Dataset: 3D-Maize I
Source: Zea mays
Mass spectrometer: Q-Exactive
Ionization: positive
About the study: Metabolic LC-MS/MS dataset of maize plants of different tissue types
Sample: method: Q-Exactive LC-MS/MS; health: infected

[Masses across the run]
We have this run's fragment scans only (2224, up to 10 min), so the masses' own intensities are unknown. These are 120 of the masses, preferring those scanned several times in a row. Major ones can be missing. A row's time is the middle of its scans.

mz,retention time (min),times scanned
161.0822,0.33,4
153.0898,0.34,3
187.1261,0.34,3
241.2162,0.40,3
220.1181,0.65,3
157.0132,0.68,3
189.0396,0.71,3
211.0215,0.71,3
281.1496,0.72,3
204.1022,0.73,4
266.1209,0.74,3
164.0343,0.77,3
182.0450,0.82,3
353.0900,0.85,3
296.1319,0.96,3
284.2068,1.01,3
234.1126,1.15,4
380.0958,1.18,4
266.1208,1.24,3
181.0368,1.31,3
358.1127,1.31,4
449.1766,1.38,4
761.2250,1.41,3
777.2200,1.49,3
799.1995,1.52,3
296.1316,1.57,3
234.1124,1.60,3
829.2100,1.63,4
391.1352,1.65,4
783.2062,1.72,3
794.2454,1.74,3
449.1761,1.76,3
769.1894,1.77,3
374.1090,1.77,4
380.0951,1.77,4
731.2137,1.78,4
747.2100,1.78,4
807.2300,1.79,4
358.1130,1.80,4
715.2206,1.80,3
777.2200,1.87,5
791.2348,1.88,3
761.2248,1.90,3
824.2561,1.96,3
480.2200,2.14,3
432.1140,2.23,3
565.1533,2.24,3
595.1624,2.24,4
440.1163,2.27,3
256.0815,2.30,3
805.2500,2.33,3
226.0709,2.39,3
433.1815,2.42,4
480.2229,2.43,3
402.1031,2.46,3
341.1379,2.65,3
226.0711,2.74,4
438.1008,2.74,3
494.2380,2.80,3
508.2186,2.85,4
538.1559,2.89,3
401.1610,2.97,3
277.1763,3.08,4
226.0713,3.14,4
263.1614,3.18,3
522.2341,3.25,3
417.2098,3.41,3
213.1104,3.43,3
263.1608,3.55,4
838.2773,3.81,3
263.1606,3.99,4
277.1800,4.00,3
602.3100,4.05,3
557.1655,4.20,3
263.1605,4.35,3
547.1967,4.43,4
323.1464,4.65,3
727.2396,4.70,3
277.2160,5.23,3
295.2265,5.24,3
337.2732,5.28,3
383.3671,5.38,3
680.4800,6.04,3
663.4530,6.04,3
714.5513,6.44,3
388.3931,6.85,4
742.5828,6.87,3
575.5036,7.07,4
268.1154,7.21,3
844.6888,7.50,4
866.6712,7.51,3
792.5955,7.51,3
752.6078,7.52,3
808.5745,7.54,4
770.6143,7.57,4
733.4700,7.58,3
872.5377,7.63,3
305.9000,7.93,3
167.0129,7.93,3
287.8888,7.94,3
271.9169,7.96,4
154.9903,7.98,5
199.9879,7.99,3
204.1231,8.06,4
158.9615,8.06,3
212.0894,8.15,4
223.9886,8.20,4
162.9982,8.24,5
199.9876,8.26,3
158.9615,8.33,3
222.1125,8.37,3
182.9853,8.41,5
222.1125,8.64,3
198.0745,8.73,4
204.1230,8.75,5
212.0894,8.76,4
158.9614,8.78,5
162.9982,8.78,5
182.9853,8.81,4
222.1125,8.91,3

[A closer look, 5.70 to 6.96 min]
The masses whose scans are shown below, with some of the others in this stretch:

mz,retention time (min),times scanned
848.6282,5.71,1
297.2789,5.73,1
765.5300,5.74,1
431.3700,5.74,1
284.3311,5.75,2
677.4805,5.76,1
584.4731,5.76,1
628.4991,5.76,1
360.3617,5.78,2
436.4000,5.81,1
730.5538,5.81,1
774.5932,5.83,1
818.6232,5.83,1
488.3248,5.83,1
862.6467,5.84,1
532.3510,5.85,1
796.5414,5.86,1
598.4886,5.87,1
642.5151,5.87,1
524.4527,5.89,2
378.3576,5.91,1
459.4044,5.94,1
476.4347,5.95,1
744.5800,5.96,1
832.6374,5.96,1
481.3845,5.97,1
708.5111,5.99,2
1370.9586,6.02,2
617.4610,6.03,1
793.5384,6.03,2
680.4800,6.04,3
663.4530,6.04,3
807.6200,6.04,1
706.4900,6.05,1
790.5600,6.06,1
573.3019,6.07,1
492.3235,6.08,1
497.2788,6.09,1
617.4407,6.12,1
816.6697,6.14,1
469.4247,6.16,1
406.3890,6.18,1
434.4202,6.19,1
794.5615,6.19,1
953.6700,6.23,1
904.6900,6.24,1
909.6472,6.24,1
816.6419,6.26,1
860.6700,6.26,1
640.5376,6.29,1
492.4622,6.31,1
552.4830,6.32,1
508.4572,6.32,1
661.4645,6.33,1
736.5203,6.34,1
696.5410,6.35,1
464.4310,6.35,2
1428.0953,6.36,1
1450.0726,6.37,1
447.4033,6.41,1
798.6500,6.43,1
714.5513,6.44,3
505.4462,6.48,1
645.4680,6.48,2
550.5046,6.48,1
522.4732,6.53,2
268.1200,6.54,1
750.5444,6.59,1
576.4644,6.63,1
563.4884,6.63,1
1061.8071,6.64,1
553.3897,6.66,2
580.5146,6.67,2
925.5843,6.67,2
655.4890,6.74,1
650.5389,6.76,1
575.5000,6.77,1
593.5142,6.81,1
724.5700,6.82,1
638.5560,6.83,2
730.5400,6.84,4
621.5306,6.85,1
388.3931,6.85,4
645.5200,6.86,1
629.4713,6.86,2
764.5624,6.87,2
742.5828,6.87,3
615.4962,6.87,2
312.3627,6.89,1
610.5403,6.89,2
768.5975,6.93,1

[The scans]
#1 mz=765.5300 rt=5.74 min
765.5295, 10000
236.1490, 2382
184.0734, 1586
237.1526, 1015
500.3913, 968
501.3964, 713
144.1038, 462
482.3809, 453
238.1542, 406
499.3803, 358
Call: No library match. No confident formula.

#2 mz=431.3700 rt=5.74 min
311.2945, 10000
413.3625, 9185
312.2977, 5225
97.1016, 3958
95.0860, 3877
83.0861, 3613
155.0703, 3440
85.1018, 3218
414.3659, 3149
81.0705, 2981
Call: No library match. No confident formula. Low-mass fragments fit 97.1016 C7H13+, 95.0860 C7H11+, 85.1018 C6H13+, 83.0861 C6H11+, 81.0705 C6H9+.

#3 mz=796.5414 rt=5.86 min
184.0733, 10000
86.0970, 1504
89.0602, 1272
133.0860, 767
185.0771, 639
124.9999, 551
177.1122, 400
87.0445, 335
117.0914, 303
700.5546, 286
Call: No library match. No confident formula. Low-mass fragments fit 89.0602 C4H9O2+, 86.0970 C5H12N+.

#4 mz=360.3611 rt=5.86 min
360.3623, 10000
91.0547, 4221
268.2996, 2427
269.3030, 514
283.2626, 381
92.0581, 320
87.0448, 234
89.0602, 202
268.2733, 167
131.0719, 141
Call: [M]+ of C25H46N; probably Cetalkonium, CCCCCCCCCCCCCCCC[N+](C)(C)Cc1ccccc1 or a near isomer. Likely class: Benzene and substituted derivatives. This scan alone may not settle the call.
Peak assignments:
- 91.0547 C7H7+
- 268.2996 C18H38N+ (C7H8 lost)
- 360.3623 C25H46N+ (precursor)

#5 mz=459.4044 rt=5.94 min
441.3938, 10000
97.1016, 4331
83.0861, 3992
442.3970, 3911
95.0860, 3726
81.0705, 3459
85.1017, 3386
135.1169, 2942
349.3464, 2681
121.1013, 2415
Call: Tentatively the lipid MG 24:0;O (C27H54O5, [M+H]+).
Peak assignments:
- 81.0705 C6H9+
- 83.0861 C6H11+
- 85.1017 C6H13+
- 95.0860 C7H11+
- 97.1016 C7H13+
- 121.1013 C9H13+
- 135.1169 C10H15+
- 349.3464 C24H45O+
- 441.3938 C27H53O4+ (H2O lost)

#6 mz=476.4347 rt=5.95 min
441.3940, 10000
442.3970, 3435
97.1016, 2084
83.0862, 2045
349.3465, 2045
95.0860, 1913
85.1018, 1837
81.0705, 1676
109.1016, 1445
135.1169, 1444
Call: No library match. No confident formula. Low-mass fragments fit 135.1169 C10H15+, 109.1016 C8H13+, 97.1016 C7H13+, 95.0860 C7H11+, 85.1018 C6H13+, 83.0862 C6H11+, 81.0705 C6H9+.

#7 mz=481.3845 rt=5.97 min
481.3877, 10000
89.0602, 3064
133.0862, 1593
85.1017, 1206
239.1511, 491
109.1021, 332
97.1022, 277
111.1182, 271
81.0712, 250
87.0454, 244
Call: Elutes with scan 5, and together they fit one molecule, C27H54O5, as [M+H]+ there and [M+Na]+ here. Tentatively the lipid MG 24:0;O (C27H54O5, [M+Na]+). Another ion of the same compound would help confirm this.
Peak assignments:
- 85.1017 C6H13+
- 97.1022 C7H13+
- 109.1021 C8H13+
- 481.3877 C27H54NaO5+ (precursor)

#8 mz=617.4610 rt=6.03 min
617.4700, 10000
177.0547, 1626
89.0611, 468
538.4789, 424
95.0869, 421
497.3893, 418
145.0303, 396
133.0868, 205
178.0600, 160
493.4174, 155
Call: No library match. No confident formula. Low-mass fragments fit 133.0868 C6H13O3+.

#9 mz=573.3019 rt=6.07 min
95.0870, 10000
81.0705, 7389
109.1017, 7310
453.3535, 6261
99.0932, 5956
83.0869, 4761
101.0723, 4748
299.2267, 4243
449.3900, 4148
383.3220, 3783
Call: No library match. No confident formula. Low-mass fragments fit 109.1017 C8H13+, 81.0705 C6H9+.

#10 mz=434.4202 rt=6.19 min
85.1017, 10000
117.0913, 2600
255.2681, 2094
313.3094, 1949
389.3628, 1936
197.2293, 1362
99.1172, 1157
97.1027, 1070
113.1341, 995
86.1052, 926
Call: Ion formula probably C25H56NO4+.
Peak assignments:
- 85.1017 C6H13+
- 99.1172 C7H15+
- 117.0913 C6H13O2+
- 389.3628 C23H49O4+ (C2H7N lost)

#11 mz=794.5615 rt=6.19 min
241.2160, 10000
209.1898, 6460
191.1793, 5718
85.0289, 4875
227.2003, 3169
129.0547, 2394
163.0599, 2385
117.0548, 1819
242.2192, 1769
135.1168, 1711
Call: Likely formula C41H76O13 ([M+NH4]+, ion C41H80NO13+).
Peak assignments:
- 85.0289 C4H5O2+
- 117.0548 C5H9O3+
- 129.0547 C6H9O3+
- 135.1168 C10H15+
- 163.0599 C6H11O5+
- 191.1793 C14H23+
- 209.1898 C14H25O+
- 227.2003 C14H27O2+
- 241.2160 C15H29O2+

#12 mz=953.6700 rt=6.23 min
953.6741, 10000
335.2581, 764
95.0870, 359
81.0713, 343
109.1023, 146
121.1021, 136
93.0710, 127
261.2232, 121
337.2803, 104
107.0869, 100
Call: Ion formula probably C48H98NaO16+. Another ion of the same compound would help confirm this.

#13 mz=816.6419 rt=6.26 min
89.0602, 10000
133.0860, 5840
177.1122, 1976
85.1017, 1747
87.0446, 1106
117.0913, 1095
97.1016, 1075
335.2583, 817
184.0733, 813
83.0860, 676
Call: Likely formula C42H86O13 ([M+NH4]+, ion C42H90NO13+). Likely class: Organooxygen compounds.
Peak assignments:
- 83.0860 C6H11+
- 85.1017 C6H13+
- 87.0446 C4H7O2+
- 89.0602 C4H9O2+
- 97.1016 C7H13+
- 117.0913 C6H13O2+
- 133.0860 C6H13O3+
- 177.1122 C8H17O4+
- 335.2583 C21H35O3+

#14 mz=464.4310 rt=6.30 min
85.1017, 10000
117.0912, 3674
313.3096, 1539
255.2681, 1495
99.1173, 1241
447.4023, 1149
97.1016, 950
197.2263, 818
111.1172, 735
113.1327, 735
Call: Likely formula C26H54O5 ([M+NH4]+, ion C26H58NO5+). Likely class: Organooxygen compounds.
Peak assignments:
- 85.1017 C6H13+
- 97.1016 C7H13+
- 99.1173 C7H15+
- 111.1172 C8H15+
- 113.1327 C8H17+
- 117.0912 C6H13O2+
- 197.2263 C14H29+
- 255.2681 C17H35O+
Chance of each structure for C26H54O5 [M+NH4]+:
- CCCCCCCCCCCCCCOCC(C)OCC(C)OCC(C)OCC(C)O (in silico): 0.19
- not listed: 0.81

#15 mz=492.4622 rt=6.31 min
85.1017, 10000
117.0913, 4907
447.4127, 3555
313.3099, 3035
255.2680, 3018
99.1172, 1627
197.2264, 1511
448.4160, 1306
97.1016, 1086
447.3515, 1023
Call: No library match. No confident formula. Low-mass fragments fit 117.0913 C6H13O2+, 99.1172 C7H15+, 97.1016 C7H13+, 85.1017 C6H13+.

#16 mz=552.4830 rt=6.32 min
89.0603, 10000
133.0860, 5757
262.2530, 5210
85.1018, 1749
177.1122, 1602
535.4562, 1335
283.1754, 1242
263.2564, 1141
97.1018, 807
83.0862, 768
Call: Ion formula C30H66NO7+; adduct and structure open. Likely class: Organooxygen compounds.
Peak assignments:
- 83.0862 C6H11+
- 85.1018 C6H13+
- 97.1018 C7H13+
- 262.2530 C18H32N+
- 283.1754 C12H27O7+
- 535.4562 C30H63O7+ (NH3 lost)

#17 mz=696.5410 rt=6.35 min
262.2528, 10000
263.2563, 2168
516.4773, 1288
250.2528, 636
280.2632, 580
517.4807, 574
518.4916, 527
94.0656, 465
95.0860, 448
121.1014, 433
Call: Likely formula C40H73NO8 ([M+H]+, ion C40H74NO8+). Likely class: Sphingolipids.
Peak assignments:
- 94.0656 C6H8N+
- 95.0860 C7H11+
- 121.1014 C9H13+
- 250.2528 C17H32N+
- 262.2528 C18H32N+
- 280.2632 C18H34NO+
- 516.4773 C34H62NO2+ (C6H12O6 lost)

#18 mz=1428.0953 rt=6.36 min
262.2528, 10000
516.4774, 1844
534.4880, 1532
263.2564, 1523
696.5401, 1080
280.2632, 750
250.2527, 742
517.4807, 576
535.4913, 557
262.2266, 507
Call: Tentatively the lipid HexCer 34:2;O3 (C40H75NO9, [2M+H]+). Another ion of the same compound would help confirm this.
Peak assignments:
- 250.2527 C17H32N+
- 262.2528 C18H32N+
- 280.2632 C18H34NO+
- 516.4774 C34H62NO2+

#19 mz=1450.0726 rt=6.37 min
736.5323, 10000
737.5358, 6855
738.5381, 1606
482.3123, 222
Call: Appears at about the same time as scan 18, and the two masses fit one molecule, C40H75NO9, as [2M+H]+ there and [2M+Na]+ here. So this ion is probably C80H150N2NaO18+.

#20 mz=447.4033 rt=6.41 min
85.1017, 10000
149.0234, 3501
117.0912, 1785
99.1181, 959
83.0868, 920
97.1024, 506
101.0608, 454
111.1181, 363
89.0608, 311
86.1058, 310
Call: Appears at about the same time as scan 14, and together they fit one molecule, C26H54O5, as [M+NH4]+ there and [M+H]+ here. Without that clue: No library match. No confident formula. Low-mass fragments fit 117.0912 C6H13O2+, 85.1017 C6H13+.

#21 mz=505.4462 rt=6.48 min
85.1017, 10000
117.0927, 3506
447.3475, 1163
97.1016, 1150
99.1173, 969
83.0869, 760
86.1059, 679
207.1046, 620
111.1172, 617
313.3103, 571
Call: Ion formula probably C29H61O6+. Another ion of the same compound would help confirm this.
Peak assignments:
- 85.1017 C6H13+
- 97.1016 C7H13+
- 99.1173 C7H15+
- 111.1172 C8H15+
- 313.3103 C20H41O2+ (C9H20O4 lost)

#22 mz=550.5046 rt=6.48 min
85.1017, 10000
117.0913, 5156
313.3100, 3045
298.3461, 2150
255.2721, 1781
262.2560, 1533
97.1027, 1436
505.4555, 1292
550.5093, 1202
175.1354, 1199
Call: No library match. No confident formula. Low-mass fragments fit 117.0913 C6H13O2+, 85.1017 C6H13+.

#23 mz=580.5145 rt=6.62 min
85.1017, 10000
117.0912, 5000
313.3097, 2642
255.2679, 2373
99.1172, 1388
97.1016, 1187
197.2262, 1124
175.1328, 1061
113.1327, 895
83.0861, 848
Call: Likely formula C32H66O7 ([M+NH4]+, ion C32H70NO7+). Likely class: Organooxygen compounds.
Peak assignments:
- 83.0861 C6H11+
- 85.1017 C6H13+
- 97.1016 C7H13+
- 99.1172 C7H15+
- 113.1327 C8H17+
- 117.0912 C6H13O2+
- 175.1328 C9H19O3+
- 197.2262 C14H29+
- 255.2679 C17H35O+
- 313.3097 C20H41O2+
Chance of each structure for C32H66O7 [M+NH4]+:
- CCCCCCCCCCCCCCOCC(C)OCC(C)OCC(C)OCC(C)OCC(C)OCC(C)O (in silico): 0.19
- not listed: 0.81

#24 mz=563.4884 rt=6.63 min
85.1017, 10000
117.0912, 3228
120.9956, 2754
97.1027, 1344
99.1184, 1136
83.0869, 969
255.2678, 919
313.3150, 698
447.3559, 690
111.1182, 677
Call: Comes out with scan 23, and together they fit one molecule, C32H66O7, as [M+NH4]+ there and [M+H]+ here. So this ion is probably C32H67O7+.
Peak assignments:
- 85.1017 C6H13+
- 117.0912 C6H13O2+
- 255.2678 C17H35O+

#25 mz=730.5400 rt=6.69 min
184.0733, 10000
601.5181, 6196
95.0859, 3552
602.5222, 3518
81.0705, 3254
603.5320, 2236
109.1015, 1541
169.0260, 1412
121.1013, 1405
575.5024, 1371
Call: Ion formula C40H77NO8P+; adduct and structure open. Likely class: Glycerophospholipids.
Peak assignments:
- 81.0705 C6H9+
- 95.0859 C7H11+
- 109.1015 C8H13+
- 121.1013 C9H13+
- 169.0260 C4H10O5P+
- 184.0733 C5H15NO4P+
- 575.5024 C37H67O4+ (C3H10NO4P lost)
- 601.5181 C39H69O4+

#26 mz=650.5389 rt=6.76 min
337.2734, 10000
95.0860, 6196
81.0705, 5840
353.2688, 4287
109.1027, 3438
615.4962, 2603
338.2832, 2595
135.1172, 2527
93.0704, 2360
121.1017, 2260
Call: Ion formula probably C39H72NO6+.
Peak assignments:
- 81.0705 C6H9+
- 93.0704 C7H9+
- 95.0860 C7H11+
- 121.1017 C9H13+
- 135.1172 C10H15+
- 337.2734 C21H37O3+
- 353.2688 C21H37O4+

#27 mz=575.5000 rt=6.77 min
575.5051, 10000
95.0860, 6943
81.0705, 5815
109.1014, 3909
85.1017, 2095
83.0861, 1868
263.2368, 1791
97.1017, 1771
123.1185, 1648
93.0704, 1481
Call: Ion formula probably C37H67O4+. This spectrum alone may not be enough to confirm it.
Peak assignments:
- 81.0705 C6H9+
- 83.0861 C6H11+
- 85.1017 C6H13+
- 93.0704 C7H9+
- 95.0860 C7H11+
- 97.1017 C7H13+
- 109.1014 C8H13+
- 263.2368 C18H31O+
- 575.5051 C37H67O4+ (precursor)

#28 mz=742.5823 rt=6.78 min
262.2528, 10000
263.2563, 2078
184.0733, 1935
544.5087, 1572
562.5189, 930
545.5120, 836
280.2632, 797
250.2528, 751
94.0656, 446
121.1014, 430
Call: Lipid HexCer 36:2;O3 (C42H79NO9, [M+H]+); chains and positions are not fixed.
Peak assignments:
- 94.0656 C6H8N+
- 121.1014 C9H13+
- 250.2528 C17H32N+
- 262.2528 C18H32N+
- 280.2632 C18H34NO+
- 544.5087 C36H66NO2+ (C6H14O7 lost)
- 545.5120 C40H65+
- 562.5189 C36H68NO3+ (C6H12O6 lost)

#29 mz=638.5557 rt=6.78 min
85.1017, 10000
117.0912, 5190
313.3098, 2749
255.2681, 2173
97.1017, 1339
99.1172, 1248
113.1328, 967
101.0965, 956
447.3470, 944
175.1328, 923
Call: Likely formula C35H72O8 ([M+NH4]+, ion C35H76NO8+).
Peak assignments:
- 85.1017 C6H13+
- 97.1017 C7H13+
- 99.1172 C7H15+
- 101.0965 C6H13O+
- 113.1328 C8H17+
- 117.0912 C6H13O2+
- 175.1328 C9H19O3+
- 255.2681 C17H35O+
- 313.3098 C20H41O2+
Chance of each structure for C35H72O8 [M+NH4]+:
- CCCCCCCCCCCCCCOCC(C)OCC(C)OCC(C)OCC(C)OCC(C)OCC(C)OCC(C)O (in silico): 0.18
- not listed: 0.82

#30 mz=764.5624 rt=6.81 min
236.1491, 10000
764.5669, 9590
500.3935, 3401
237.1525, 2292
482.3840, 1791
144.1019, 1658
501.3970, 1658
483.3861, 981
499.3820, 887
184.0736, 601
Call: Appears at about the same time as scan 28, and together they fit one molecule, C42H79NO9, as [M+H]+ there and [M+Na]+ here. Likely the lipid HexCer 36:2;O3 (C42H79NO9, [M+Na]+). This scan alone may not settle the call.
Peak assignments:
- 144.1019 C7H14NO2+
- 236.1491 C10H22NO5+
- 764.5669 C42H79NNaO9+ (precursor)

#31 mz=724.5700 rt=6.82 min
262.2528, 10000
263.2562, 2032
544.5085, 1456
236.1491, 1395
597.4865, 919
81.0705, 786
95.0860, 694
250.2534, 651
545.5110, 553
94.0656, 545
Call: Elutes with scan 28, and the two masses fit one molecule, C42H79NO9, as [M+H]+ there and [M+H-H2O]+ here. From this scan alone: Likely the lipid HexCer 36:3;O2 (C42H77NO8, [M+H]+).
Peak assignments:
- 81.0705 C6H9+
- 94.0656 C6H8N+
- 95.0860 C7H11+
- 236.1491 C10H22NO5+
- 250.2534 C17H32N+
- 262.2528 C18H32N+
- 544.5085 C36H66NO2+ (C6H12O6 lost)
- 597.4865 C39H65O4+

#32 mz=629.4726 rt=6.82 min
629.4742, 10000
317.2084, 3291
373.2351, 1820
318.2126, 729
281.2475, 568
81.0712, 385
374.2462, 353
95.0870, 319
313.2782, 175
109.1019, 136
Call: Ion formula probably C37H66NaO6+.
Peak assignments:
- 109.1019 C8H13+
- 281.2475 C18H33O2+
- 317.2084 C18H30NaO3+
- 373.2351 C21H34NaO4+
- 629.4742 C37H66NaO6+ (precursor)

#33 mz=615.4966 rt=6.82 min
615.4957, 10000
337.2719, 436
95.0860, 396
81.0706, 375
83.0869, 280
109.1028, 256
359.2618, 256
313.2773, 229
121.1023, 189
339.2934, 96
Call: Likely formula C37H68O5 ([M+Na]+, ion C37H68NaO5+).

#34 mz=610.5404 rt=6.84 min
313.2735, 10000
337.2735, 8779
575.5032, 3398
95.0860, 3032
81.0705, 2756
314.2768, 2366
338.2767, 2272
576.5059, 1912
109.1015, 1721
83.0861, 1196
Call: Elutes with scan 33, and the two masses fit one molecule, C37H68O5, as [M+Na]+ there and [M+NH4]+ here. DG 16:0_18:2, C37H68O5, [M+NH4]+; diacylglycerol by its class-specific fragments.
Peak assignments:
- 81.0705 C6H9+
- 83.0861 C6H11+
- 95.0860 C7H11+
- 109.1015 C8H13+
- 313.2735 C19H37O3+
- 337.2735 C21H37O3+
- 575.5032 C37H67O4+ (H2O + NH3 lost)

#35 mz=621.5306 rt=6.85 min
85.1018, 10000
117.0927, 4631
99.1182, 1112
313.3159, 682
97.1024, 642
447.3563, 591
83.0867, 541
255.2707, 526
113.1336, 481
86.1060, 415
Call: Comes out with scan 29, and together they fit one molecule, C35H72O8, as [M+NH4]+ there and [M+H]+ here. So this ion is probably C35H73O8+.
Peak assignments:
- 83.0867 C6H11+
- 85.1018 C6H13+
- 97.1024 C7H13+
- 113.1336 C8H17+

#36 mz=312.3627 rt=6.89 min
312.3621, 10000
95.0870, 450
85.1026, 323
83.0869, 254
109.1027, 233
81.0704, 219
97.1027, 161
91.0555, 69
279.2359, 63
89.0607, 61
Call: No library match. No confident formula. Low-mass fragments fit 89.0607 C4H9O2+, 81.0704 C6H9+.

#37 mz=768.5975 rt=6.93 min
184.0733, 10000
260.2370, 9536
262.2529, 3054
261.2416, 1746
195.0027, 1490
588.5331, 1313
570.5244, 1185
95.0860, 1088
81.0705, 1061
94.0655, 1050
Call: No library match. No confident formula. Low-mass fragments fit 95.0860 C7H11+, 94.0655 C6H8N+, 81.0705 C6H9+.

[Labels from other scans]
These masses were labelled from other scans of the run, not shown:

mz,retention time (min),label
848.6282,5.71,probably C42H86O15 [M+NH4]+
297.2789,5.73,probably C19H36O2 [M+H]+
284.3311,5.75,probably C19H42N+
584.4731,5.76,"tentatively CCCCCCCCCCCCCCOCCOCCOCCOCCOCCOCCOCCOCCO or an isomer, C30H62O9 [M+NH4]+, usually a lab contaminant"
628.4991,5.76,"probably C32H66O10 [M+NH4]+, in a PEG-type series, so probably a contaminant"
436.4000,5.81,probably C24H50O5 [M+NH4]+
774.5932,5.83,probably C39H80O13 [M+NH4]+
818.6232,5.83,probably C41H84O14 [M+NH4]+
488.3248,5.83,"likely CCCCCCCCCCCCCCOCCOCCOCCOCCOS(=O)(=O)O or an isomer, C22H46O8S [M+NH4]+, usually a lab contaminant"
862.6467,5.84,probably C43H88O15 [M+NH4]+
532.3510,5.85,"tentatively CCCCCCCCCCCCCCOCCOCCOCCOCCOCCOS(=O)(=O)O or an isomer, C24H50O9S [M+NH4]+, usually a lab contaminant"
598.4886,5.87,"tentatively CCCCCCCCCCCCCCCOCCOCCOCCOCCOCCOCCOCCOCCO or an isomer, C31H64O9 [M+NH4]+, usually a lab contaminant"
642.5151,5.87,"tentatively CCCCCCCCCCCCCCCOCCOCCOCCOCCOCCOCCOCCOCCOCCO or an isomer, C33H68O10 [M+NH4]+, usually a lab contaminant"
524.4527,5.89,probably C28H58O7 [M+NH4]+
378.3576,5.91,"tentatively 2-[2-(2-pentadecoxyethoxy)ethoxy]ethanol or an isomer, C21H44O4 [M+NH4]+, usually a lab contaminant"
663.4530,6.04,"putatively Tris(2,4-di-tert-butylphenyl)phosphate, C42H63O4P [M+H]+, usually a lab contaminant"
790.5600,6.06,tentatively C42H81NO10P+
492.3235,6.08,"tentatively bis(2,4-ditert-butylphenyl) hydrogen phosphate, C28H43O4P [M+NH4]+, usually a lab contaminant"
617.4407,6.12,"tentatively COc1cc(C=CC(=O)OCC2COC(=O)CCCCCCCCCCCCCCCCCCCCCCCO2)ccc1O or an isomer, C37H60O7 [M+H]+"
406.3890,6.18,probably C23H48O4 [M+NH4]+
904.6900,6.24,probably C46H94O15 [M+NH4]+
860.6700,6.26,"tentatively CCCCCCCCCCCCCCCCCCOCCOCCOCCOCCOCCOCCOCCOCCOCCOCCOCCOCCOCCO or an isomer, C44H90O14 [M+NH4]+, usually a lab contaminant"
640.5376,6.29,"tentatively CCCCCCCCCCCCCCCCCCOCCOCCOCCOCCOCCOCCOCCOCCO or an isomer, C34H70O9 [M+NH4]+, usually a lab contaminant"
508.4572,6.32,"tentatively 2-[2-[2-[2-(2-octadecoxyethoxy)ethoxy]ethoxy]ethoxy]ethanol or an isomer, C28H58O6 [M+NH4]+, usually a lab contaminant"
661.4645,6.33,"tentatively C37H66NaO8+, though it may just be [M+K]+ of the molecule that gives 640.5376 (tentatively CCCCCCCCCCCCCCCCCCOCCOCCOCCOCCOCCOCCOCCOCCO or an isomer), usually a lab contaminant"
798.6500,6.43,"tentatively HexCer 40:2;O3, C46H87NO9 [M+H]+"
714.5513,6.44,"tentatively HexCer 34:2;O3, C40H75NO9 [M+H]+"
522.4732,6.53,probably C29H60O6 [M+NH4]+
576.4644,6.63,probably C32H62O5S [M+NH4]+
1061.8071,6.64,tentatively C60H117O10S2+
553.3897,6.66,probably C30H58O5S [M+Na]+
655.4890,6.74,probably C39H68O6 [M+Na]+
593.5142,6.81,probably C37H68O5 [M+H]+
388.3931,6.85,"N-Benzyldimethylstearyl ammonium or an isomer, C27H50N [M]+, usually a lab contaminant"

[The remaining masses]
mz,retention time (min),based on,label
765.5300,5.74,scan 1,unknown
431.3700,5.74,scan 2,unknown
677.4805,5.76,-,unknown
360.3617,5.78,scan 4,"likely Cetalkonium or an isomer, C25H46N [M]+, usually a lab contaminant"
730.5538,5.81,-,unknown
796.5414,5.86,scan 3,unknown
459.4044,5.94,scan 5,"tentatively MG 24:0;O, C27H54O5 [M+H]+"
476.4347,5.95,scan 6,unknown
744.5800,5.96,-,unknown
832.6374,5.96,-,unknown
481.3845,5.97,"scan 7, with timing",probably [M+Na]+ of the molecule that gives 459.4044 (tentatively MG 24:0;O)
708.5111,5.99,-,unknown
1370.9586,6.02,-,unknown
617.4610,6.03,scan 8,unknown
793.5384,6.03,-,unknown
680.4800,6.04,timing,"probably [M+NH4]+ of the molecule that gives 663.4530 (putatively Tris(2,4-di-tert-butylphenyl)phosphate), usually a lab contaminant"
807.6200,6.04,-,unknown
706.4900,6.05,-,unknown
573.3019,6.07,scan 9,unknown
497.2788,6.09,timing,"probably [M+Na]+ of the molecule that gives 492.3235 (C28H43O4P), usually a lab contaminant"
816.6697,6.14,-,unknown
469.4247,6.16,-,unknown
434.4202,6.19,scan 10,tentatively C25H56NO4+
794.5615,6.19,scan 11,probably C41H76O13 [M+NH4]+
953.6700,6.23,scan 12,tentatively C48H98NaO16+
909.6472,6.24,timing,probably [M+Na]+ of the molecule that gives 904.6900 (C46H94O15)
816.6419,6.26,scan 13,probably C42H86O13 [M+NH4]+
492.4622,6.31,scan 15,unknown
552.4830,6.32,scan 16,C30H66NO7+
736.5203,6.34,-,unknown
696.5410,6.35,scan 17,probably C40H73NO8 [M+H]+
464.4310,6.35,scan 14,probably C26H54O5 [M+NH4]+
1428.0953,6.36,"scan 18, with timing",probably [2M+H]+ of the molecule that gives 714.5513 (tentatively HexCer 34:2;O3)
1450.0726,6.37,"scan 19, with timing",probably [2M+Na]+ of the molecule that gives 714.5513 (tentatively HexCer 34:2;O3)
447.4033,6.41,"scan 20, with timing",probably [M+H]+ of the molecule that gives 464.4310 (C26H54O5)
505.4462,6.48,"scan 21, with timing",probably [M+H]+ of the molecule that gives 522.4732 (C29H60O6)
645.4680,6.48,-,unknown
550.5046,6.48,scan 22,unknown
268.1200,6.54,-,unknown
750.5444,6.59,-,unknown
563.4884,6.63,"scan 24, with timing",probably [M+H]+ of the molecule that gives 580.5146 (C32H66O7)
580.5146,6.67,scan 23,probably C32H66O7 [M+NH4]+
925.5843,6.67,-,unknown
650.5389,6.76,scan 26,tentatively C39H72NO6+
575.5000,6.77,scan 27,tentatively C37H67O4+
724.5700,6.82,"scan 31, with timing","likely HexCer 36:3;O2, C42H77NO8 [M+H]+, though it may just be [M+H-H2O]+ of the molecule that gives 742.5828 (HexCer 36:2;O3)"
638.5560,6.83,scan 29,probably C35H72O8 [M+NH4]+
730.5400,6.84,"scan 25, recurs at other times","C40H77NO8P+ (perhaps background, or a peak's tail)"
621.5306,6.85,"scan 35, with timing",probably [M+H]+ of the molecule that gives 638.5560 (C35H72O8)
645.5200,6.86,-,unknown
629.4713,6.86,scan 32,tentatively C37H66NaO6+
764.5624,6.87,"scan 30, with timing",probably [M+Na]+ of the molecule that gives 742.5828 (HexCer 36:2;O3)
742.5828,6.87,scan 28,"HexCer 36:2;O3, C42H79NO9 [M+H]+"
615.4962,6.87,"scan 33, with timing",probably [M+Na]+ of the molecule that gives 610.5403 (DG 16:0_18:2)
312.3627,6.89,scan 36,unknown
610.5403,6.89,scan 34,"DG 16:0_18:2, C37H68O5 [M+NH4]+"
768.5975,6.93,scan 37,unknown

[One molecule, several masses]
- At 5.94 min, 2 masses probably come from one molecule, tentatively MG 24:0;O (C27H54O5): 459.4044 [M+H]+ and 481.3845 [M+Na]+.
- At 6.04 min, 2 masses probably come from one molecule, putatively Tris(2,4-di-tert-butylphenyl)phosphate (C42H63O4P), usually a lab contaminant: 663.4530 [M+H]+ and 680.4800 [M+NH4]+.
- At 6.08 min, 2 masses probably come from one molecule, tentatively bis(2,4-ditert-butylphenyl) hydrogen phosphate (C28H43O4P), usually a lab contaminant: 492.3235 [M+NH4]+ and 497.2788 [M+Na]+.
- At 6.24 min, 2 masses probably come from one molecule, C46H94O15: 904.6900 [M+NH4]+ and 909.6472 [M+Na]+.
- At 6.35 min, 2 masses probably come from one molecule, C26H54O5: 464.4310 [M+NH4]+ and 447.4033 [M+H]+.
- At 6.44 min, 3 masses probably come from one molecule, tentatively HexCer 34:2;O3 (C40H75NO9): 714.5513 [M+H]+, 1428.0953 [2M+H]+ and 1450.0726 [2M+Na]+.
- At 6.53 min, 2 masses probably come from one molecule, C29H60O6: 522.4732 [M+NH4]+ and 505.4462 [M+H]+.
- At 6.67 min, 2 masses probably come from one molecule, C32H66O7: 580.5146 [M+NH4]+ and 563.4884 [M+H]+.
- At 6.83 min, 2 masses probably come from one molecule, C35H72O8: 638.5560 [M+NH4]+ and 621.5306 [M+H]+.
- At 6.87 min, 2 masses probably come from one molecule, HexCer 36:2;O3 (C42H79NO9): 742.5828 [M+H]+ and 764.5624 [M+Na]+.
- At 6.89 min, 2 masses probably come from one molecule, DG 16:0_18:2 (C37H68O5): 610.5403 [M+NH4]+ and 615.4962 [M+Na]+.